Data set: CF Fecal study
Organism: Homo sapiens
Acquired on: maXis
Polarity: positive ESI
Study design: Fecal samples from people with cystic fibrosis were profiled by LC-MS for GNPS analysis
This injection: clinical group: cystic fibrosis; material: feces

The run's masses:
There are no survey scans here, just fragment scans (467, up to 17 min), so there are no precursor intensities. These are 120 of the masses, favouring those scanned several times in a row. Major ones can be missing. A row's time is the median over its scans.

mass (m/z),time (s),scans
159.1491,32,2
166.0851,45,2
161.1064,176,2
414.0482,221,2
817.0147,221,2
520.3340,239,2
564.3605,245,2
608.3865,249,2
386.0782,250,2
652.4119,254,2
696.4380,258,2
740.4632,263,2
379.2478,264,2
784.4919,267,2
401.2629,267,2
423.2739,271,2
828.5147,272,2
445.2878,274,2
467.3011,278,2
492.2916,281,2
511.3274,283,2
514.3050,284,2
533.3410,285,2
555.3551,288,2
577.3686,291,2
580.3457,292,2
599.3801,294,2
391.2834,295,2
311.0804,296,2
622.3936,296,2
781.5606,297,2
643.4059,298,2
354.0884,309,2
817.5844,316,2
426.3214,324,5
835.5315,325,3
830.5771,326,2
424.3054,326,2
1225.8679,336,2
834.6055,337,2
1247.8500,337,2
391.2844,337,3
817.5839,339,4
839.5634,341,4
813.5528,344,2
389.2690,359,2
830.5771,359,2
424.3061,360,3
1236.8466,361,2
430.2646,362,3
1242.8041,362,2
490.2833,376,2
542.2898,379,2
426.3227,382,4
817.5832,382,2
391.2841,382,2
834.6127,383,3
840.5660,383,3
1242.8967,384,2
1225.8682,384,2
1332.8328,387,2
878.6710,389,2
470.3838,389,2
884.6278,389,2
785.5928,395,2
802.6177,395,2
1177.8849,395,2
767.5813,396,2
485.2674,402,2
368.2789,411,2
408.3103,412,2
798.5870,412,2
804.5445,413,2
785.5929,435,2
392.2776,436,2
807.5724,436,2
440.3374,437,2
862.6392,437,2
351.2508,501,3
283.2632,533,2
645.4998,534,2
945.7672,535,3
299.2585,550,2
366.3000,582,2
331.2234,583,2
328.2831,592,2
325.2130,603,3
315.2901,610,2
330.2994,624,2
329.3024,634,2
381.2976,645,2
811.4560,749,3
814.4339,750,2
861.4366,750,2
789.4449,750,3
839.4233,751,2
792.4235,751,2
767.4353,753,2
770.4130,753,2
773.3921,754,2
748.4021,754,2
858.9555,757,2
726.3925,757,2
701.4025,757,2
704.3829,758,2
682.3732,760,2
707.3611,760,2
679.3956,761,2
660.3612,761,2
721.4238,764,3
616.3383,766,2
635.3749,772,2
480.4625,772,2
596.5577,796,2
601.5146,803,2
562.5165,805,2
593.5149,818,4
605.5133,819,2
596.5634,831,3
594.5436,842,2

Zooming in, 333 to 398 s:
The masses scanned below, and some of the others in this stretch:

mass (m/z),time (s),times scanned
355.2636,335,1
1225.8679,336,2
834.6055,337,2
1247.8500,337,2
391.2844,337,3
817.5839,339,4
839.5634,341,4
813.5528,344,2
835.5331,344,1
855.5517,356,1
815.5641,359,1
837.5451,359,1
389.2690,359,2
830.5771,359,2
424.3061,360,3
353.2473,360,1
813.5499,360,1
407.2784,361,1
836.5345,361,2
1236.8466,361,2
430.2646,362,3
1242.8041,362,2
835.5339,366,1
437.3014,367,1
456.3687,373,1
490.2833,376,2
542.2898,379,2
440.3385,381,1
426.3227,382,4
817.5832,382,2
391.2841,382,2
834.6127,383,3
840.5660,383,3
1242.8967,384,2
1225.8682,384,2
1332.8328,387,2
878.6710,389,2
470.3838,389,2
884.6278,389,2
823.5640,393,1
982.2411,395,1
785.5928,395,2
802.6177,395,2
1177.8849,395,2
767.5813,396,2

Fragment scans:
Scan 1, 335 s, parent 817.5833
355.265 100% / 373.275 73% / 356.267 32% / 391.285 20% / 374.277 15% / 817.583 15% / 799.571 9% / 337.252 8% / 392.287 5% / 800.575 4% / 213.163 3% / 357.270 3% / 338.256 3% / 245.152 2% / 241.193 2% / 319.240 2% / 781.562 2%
Assigned ions: 799.571 C48H79O9+, 391.285 C24H39O4+, 337.252 C24H33O+. Ion formula C48H81O10+; adduct and structure open.

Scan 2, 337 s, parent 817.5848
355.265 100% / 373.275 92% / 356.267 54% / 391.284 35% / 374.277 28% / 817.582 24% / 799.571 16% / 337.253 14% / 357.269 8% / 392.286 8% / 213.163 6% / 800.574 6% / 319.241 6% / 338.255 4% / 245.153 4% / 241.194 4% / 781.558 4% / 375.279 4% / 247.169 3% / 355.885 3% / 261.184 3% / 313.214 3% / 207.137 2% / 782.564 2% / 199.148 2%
Precursor loses H2O to 799.571. Ion formula C48H81O10+; adduct and structure open.

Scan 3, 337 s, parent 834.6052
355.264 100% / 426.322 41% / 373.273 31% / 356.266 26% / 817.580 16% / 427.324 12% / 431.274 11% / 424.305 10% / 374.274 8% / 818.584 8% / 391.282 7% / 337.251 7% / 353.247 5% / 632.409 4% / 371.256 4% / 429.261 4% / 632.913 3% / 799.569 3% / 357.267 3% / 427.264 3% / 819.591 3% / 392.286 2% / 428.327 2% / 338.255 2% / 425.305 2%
Assigned product ions: 426.322 C24H44NO5+, 373.273 C24H37O3+. Ion formula C48H84NO10+; adduct and structure open.

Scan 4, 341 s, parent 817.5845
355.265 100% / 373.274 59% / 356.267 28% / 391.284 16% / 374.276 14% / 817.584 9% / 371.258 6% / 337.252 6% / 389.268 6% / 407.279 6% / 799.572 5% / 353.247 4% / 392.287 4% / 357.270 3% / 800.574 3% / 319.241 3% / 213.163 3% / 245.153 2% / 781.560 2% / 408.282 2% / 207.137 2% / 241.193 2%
Ion formula C48H81O10+; adduct and structure open.

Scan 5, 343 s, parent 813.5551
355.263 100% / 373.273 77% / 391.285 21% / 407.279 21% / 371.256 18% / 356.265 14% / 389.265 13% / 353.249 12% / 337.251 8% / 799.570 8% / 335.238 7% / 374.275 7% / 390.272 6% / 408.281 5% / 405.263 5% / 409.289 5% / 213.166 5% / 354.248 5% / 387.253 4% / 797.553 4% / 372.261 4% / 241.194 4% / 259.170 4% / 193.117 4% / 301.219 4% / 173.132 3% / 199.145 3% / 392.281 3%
Best ion formula, uncertain: C48H77O10+. This ion alone may not settle the call. Confidence 0.70.

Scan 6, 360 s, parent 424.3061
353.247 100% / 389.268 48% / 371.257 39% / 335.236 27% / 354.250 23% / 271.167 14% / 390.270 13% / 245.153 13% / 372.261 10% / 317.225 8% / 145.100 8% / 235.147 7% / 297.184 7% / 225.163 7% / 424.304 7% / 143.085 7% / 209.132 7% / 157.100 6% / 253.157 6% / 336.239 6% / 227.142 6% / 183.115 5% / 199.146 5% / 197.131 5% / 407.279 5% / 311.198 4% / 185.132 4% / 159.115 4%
Precursor loses H2O + NH3 to 389.268. Assigned product ions: 389.268 C24H37O4+, 353.247 C24H33O2+. Tentatively 7-Ketodeoxycholic acid, CC(CCC(=O)O)C1CCC2C3C(=O)CC4CC(O)CCC4(C)C3CC(O)C12C (C24H38O5, [M+NH4]+). Confidence 0.66. Likely class: Steroids and steroid derivatives.
Possible structures for C24H38O5 [M+NH4]+ (probability):
7-Ketodeoxycholic acid, CC(CCC(=O)O)C1CCC2C3C(=O)CC4CC(O)CCC4(C)C3CC(O)C12C (0.66)
other (0.34)

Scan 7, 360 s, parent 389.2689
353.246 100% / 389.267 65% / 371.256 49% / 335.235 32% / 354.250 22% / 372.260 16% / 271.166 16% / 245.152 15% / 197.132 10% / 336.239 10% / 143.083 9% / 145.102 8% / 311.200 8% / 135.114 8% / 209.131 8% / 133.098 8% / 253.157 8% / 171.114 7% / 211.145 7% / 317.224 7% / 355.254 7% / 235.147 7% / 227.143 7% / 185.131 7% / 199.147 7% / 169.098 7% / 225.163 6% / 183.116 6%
Elutes with scan 6, and together they fit one molecule, C24H38O5, as [M+NH4]+ there and [M+H-H2O]+ here. Precursor loses H2O to 371.256, 2 H2O to 353.246, 3 H2O to 335.235. Peaks explained: 371.256 C24H35O3+, 353.246 C24H33O2+, 335.235 C24H31O+. [M+H-H2O]+ of C24H38O5, probably 7-Ketodeoxycholic acid, CC(CCC(=O)O)C1CCC2C3C(=O)CC4CC(O)CCC4(C)C3CC(O)C12C. Confidence 0.70. Likely class: Steroids and steroid derivatives.
Possible structures (probability):
7-Ketodeoxycholic acid, CC(CCC(=O)O)C1CCC2C3C(=O)CC4CC(O)CCC4(C)C3CC(O)C12C as [M+H-H2O]+ (0.70)
CC(CCC(=O)O)C1CCC2C3=CCC4CC(O)CCC4(C)C3=CC(O)C21C as [M+H]+ (0.04)
other (0.26)

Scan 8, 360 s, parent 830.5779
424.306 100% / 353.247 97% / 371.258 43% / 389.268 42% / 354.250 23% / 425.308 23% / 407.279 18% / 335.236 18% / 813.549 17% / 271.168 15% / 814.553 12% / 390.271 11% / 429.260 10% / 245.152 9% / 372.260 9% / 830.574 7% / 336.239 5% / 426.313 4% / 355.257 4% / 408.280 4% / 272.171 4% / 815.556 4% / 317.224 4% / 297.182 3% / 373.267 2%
Elutes with scan 7, and the two masses fit one molecule, C24H38O5, as [M+H-H2O]+ there and [2M+NH4]+ here. From this scan alone: Precursor loses NH3 to 813.549. Tentatively 3-alpha-7-beta-12-keto, CC(CCC(=O)O)C1CCC2C3C(O)CC4CC(O)CCC4(C)C3CC(=O)C12C (C24H38O5, [2M+NH4]+). Confidence 0.54. Likely class: Steroids and steroid derivatives. This ion alone may not settle the call.

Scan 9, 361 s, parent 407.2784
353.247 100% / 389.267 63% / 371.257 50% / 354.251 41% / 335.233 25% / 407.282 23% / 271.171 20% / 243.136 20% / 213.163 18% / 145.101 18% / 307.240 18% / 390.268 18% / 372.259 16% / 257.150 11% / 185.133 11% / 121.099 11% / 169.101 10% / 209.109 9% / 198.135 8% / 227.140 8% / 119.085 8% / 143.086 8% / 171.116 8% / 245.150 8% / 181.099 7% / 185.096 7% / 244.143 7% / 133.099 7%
Elutes with scan 7, and the two masses fit one molecule, C24H38O5, as [M+H-H2O]+ there and [M+H]+ here. Without that clue: Precursor loses H2O to 389.267, 2 H2O to 371.257, 3 H2O to 353.247. Fragments: 389.267 C24H37O4+, 371.257 C24H35O3+, 353.247 C24H33O2+, 335.233 C24H31O+. Tentatively 3-alpha-7-beta-12-keto, CC(CCC(=O)O)C1CCC2C3C(O)CC4CC(O)CCC4(C)C3CC(=O)C12C (C24H38O5, [M+H]+). Confidence 0.55. Likely class: Steroids and steroid derivatives.
Possible structures for C24H38O5 [M+H]+ (probability):
3-alpha-7-beta-12-keto, CC(CCC(=O)O)C1CCC2C3C(O)CC4CC(O)CCC4(C)C3CC(=O)C12C (0.55)
3alpha,12beta-Dihydroxy-11-oxo-5beta-cholan-24-oic Acid, CC(CCC(=O)O)C1CCC2C3CCC4CC(O)CCC4(C)C3C(=O)C(O)C12C (0.05)
CC(CCC(=O)O)C1CC(=O)C2C3CCC4CC(O)CCC4(C)C3CC(O)C12C (0.04)
other (0.36)

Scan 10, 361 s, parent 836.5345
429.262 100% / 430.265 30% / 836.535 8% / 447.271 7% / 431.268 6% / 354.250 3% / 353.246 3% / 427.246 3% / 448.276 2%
Best ion formula, uncertain: C48H76NaO10+. The selected precursor is its M+1 isotope peak. Confidence 0.85.

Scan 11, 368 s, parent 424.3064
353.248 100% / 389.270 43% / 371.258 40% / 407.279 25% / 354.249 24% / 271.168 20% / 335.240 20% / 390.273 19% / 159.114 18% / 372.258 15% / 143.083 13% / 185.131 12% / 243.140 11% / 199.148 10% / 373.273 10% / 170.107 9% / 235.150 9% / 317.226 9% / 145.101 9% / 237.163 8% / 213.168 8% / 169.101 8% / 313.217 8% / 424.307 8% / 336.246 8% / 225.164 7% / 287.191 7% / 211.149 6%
Appears at about the same time as scan 7, and together they fit one molecule, C24H38O5, as [M+H-H2O]+ there and [M+NH4]+ here. So this ion is probably C24H42NO5+.

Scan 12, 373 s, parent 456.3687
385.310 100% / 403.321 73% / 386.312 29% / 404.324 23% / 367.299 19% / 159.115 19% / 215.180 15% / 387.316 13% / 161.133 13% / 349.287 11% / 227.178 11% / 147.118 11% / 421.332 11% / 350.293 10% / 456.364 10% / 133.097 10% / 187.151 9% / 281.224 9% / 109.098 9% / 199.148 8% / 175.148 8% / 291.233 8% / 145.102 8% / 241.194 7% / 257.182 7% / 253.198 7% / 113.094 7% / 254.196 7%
Fragments: 403.321 C26H43O3+, 385.310 C26H41O2+, 367.299 C26H39O+, 227.178 C17H23+, 215.180 C16H23+, 159.115 C12H15+. [M+NH4]+ of C26H46O5; a weak lead is CC(O)C(O)CCC(C)C1CCC2C3C(O)CC4CC(O)CCC4(C)C3CC(O)C12C or something close to it. Confidence 0.51. Likely class: Steroids and steroid derivatives.
Possible structures for C26H46O5 [M+NH4]+ (probability):
CC(O)C(O)CCC(C)C1CCC2C3C(O)CC4CC(O)CCC4(C)C3CC(O)C12C (0.25)
CC(CCC(O)CCO)C1CCC2C3C(O)CC4CC(O)CCC4(C)C3CC(O)C12C (0.15)
other (0.60)

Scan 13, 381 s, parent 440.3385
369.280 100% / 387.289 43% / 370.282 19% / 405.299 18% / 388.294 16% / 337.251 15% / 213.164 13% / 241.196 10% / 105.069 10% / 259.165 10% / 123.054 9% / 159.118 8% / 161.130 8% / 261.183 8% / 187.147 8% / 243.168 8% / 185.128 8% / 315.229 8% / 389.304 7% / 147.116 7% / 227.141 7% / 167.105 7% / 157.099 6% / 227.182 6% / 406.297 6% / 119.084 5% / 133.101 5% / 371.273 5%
Precursor loses H2O + NH3 to 405.299. Fragments with one fitting formula: 147.116 C11H15+, 133.101 C10H13+, 105.069 C8H9+.

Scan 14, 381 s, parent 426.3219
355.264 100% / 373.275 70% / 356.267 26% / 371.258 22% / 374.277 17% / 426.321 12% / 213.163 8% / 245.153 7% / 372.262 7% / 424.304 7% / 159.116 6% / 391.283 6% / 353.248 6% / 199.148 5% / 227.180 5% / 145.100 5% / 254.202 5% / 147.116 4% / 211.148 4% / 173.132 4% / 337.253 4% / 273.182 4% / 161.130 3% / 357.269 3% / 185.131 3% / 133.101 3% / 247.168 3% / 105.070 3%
Ion formula C24H44NO5+; adduct and structure open. This scan alone may not settle the call.

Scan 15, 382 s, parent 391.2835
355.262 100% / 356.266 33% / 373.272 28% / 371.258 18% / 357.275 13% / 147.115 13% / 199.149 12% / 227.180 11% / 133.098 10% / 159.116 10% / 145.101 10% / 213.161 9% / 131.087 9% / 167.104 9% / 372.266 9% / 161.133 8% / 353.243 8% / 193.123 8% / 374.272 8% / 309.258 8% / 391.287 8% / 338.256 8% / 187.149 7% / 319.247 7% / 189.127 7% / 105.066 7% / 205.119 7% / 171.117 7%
Precursor loses H2O to 373.272, 2 H2O to 355.262. Peaks explained: 373.272 C24H37O3+, 355.262 C24H35O2+, 213.161 C16H21+, 159.116 C12H15+, 147.115 C11H15+, 145.101 C11H13+. Likely cholic acid, CC(CCC(=O)O)C1CCC2C3C(O)CC4CC(O)CCC4(C)C3CC(O)C12C or a close isomer (C24H40O5, [M+H-H2O]+). Confidence 0.73. Likely class: Steroids and steroid derivatives.
Possible structures (probability):
cholic acid, CC(CCC(=O)O)C1CCC2C3C(O)CC4CC(O)CCC4(C)C3CC(O)C12C as [M+H-H2O]+ (0.17)
CC(CCC(=O)O)C1CCC2C3CCC4CC(O)CCC4(C)C34OC4CC12C as [M+H]+ (0.04)
3beta-Hydroxy-11-oxo-5beta-cholan-24-oic Acid, CC(CCC(=O)O)C1CCC2C3CCC4CC(O)CCC4(C)C3C(=O)CC12C as [M+H]+ (0.04)
CC(CCC(=O)O)C1CCC2C3C(O)CC4CC(O)CCC4(C)C3C(O)CC12C as [M+H-H2O]+ (0.04)
3alpha,12alpha,15alpha-Trihydroxy-5beta-cholan-24-oic Acid, CC(CCC(=O)O)C1CC(O)C2C3CCC4CC(O)CCC4(C)C3CC(O)C12C as [M+H-H2O]+ (0.04)
other (0.67)

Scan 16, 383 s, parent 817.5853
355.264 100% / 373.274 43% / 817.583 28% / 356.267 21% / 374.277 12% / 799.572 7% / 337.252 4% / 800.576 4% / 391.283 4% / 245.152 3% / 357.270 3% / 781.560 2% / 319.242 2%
Comes out with scan 15, and the two masses fit one molecule, C24H40O5, as [M+H-H2O]+ there and [2M+H]+ here. So this ion is probably C48H81O10+.

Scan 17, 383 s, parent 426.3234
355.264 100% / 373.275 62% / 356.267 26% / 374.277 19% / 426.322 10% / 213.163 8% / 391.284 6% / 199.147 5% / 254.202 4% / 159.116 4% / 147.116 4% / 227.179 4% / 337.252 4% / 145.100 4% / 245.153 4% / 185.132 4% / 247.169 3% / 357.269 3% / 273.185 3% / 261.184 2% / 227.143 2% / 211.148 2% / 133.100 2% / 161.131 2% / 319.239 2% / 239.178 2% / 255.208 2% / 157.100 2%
Comes out with scan 15, and the two masses fit one molecule, C24H40O5, as [M+H-H2O]+ there and [M+NH4]+ here. The ion is then C24H44NO5+.

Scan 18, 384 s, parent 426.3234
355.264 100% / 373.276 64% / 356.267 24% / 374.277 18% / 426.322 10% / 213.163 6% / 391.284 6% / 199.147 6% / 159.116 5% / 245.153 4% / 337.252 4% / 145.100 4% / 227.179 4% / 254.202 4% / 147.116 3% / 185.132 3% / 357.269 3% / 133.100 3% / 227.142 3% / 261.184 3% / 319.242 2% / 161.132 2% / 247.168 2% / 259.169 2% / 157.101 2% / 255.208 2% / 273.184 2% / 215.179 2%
Elutes with scan 15, and together they fit one molecule, C24H40O5, as [M+H-H2O]+ there and [M+NH4]+ here. That would make the ion C24H44NO5+.

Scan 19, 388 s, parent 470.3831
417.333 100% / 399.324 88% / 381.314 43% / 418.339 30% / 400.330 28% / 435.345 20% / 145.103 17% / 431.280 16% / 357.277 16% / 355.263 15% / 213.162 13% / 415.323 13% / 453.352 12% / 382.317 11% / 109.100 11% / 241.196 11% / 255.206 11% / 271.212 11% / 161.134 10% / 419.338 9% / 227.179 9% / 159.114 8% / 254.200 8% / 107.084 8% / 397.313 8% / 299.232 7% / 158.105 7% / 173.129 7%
Precursor loses NH3 to 453.352, H2O + NH3 to 435.345. Assigned product ions: 435.345 C27H47O4+, 417.333 C27H45O3+, 399.324 C27H43O2+, 381.314 C27H41O+. Best ion formula, uncertain: C27H52NO5+. Confidence 0.78. Likely class: Steroids and steroid derivatives.
Possible structures for C27H48O5 [M+NH4]+ (probability):
Latimerol, CC(CCCC(CO)CO)C1CCC2C3C(O)CC4CC(O)CCC4(C)C3CC(O)C12C (0.16)
other (0.84)

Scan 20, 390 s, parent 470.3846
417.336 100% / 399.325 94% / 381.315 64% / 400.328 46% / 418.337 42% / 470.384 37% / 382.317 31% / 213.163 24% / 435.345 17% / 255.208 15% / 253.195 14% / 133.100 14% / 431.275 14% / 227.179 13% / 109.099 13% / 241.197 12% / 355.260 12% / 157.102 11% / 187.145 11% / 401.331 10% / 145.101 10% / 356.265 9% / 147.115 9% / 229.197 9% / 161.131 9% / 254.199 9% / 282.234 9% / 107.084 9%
Precursor loses H2O + NH3 to 435.345. Fragments: 417.336 C27H45O3+, 399.325 C27H43O2+, 381.315 C27H41O+. Best ion formula, uncertain: C27H52NO5+. Confidence 0.59. Likely class: Steroids and steroid derivatives.
Possible structures for C27H48O5 [M+NH4]+ (probability):
Latimerol, CC(CCCC(CO)CO)C1CCC2C3C(O)CC4CC(O)CCC4(C)C3CC(O)C12C (0.24)
5beta-Bufol, CC(CCCC(C)(O)CO)C1CCC2C3C(O)CC4CC(O)CCC4(C)C3CC(O)C12C (0.06)
other (0.70)

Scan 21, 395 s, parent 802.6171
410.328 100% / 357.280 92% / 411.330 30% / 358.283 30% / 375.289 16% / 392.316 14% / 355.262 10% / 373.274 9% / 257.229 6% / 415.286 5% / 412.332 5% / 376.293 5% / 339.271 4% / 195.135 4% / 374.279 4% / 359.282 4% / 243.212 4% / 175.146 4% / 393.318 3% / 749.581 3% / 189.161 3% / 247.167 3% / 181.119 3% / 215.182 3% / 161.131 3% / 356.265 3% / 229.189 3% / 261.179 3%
Ion formula C48H84NO8+; adduct and structure open. This ion alone may not settle the call.

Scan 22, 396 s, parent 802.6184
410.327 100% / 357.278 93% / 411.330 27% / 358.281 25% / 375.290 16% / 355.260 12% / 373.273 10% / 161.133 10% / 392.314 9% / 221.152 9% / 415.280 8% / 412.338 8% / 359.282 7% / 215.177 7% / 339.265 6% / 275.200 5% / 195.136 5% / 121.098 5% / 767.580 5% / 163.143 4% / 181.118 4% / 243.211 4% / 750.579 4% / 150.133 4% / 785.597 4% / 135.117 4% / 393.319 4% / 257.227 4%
Best ion formula, uncertain: C48H84NO8+. This ion alone may not settle the call. Confidence 0.88.

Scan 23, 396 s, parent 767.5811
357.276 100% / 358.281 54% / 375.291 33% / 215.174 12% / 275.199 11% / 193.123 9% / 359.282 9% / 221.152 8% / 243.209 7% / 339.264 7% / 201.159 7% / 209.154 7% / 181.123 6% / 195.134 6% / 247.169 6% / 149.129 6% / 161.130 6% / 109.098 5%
Best ion formula, uncertain: C48H79O7+. This ion alone may not settle the call. Confidence 0.86.

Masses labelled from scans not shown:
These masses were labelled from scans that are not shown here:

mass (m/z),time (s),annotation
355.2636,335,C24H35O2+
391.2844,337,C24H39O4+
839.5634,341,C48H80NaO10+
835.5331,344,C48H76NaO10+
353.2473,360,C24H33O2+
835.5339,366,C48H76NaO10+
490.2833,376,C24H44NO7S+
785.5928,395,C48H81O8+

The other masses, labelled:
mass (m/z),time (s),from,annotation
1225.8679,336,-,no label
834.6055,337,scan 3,probably C48H84NO10+
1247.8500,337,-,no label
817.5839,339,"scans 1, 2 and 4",probably C48H81O10+
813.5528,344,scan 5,tentatively C48H77O10+
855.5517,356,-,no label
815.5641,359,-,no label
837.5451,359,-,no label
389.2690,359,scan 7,"likely 7-Ketodeoxycholic acid, C24H38O5 [M+H-H2O]+"
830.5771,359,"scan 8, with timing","tentatively 3-alpha-7-beta-12-keto, C24H38O5 [2M+NH4]+, though it may just be [2M+NH4]+ of the molecule that gives 389.2690 (likely 7-Ketodeoxycholic acid)"
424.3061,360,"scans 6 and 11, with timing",probably [M+NH4]+ of the molecule that gives 389.2690 (likely 7-Ketodeoxycholic acid)
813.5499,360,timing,probably [2M+H]+ of the molecule that gives 389.2690 (likely 7-Ketodeoxycholic acid)
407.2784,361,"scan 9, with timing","tentatively 3-alpha-7-beta-12-keto, C24H38O5 [M+H]+, though it may just be [M+H]+ of the molecule that gives 389.2690 (likely 7-Ketodeoxycholic acid)"
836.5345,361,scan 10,perhaps an isotope peak of C48H76NaO10+
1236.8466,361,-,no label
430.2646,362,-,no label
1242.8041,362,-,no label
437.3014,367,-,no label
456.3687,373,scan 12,"tentatively CC(O)C(O)CCC(C)C1CCC2C3C(O)CC4CC(O)CCC4(C)C3CC(O)C12C or an isomer, C26H46O5 [M+NH4]+"
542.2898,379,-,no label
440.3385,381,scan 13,no label
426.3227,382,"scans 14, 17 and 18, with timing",probably [M+NH4]+ of the molecule that gives 391.2841 (likely cholic acid or an isomer)
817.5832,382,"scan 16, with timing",probably [2M+H]+ of the molecule that gives 391.2841 (likely cholic acid or an isomer)
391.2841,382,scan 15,"likely cholic acid or an isomer, C24H40O5 [M+H-H2O]+"
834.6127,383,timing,probably [2M+NH4]+ of the molecule that gives 391.2841 (likely cholic acid or an isomer)
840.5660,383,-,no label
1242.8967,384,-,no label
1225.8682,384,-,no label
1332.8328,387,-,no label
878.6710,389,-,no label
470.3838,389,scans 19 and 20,tentatively C27H52NO5+
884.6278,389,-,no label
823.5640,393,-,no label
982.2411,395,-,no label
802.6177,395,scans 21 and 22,probably C48H84NO8+
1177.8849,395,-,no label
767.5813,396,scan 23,tentatively C48H79O7+

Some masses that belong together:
- At 359 s, 3 masses probably come from one molecule, likely 7-Ketodeoxycholic acid (C24H38O5): 389.2690 [M+H-H2O]+, 424.3061 [M+NH4]+ and 813.5499 [2M+H]+.
- At 382 s, 4 masses probably come from one molecule, likely cholic acid or an isomer (C24H40O5): 391.2841 [M+H-H2O]+, 426.3227 [M+NH4]+, 817.5832 [2M+H]+ and 834.6127 [2M+NH4]+.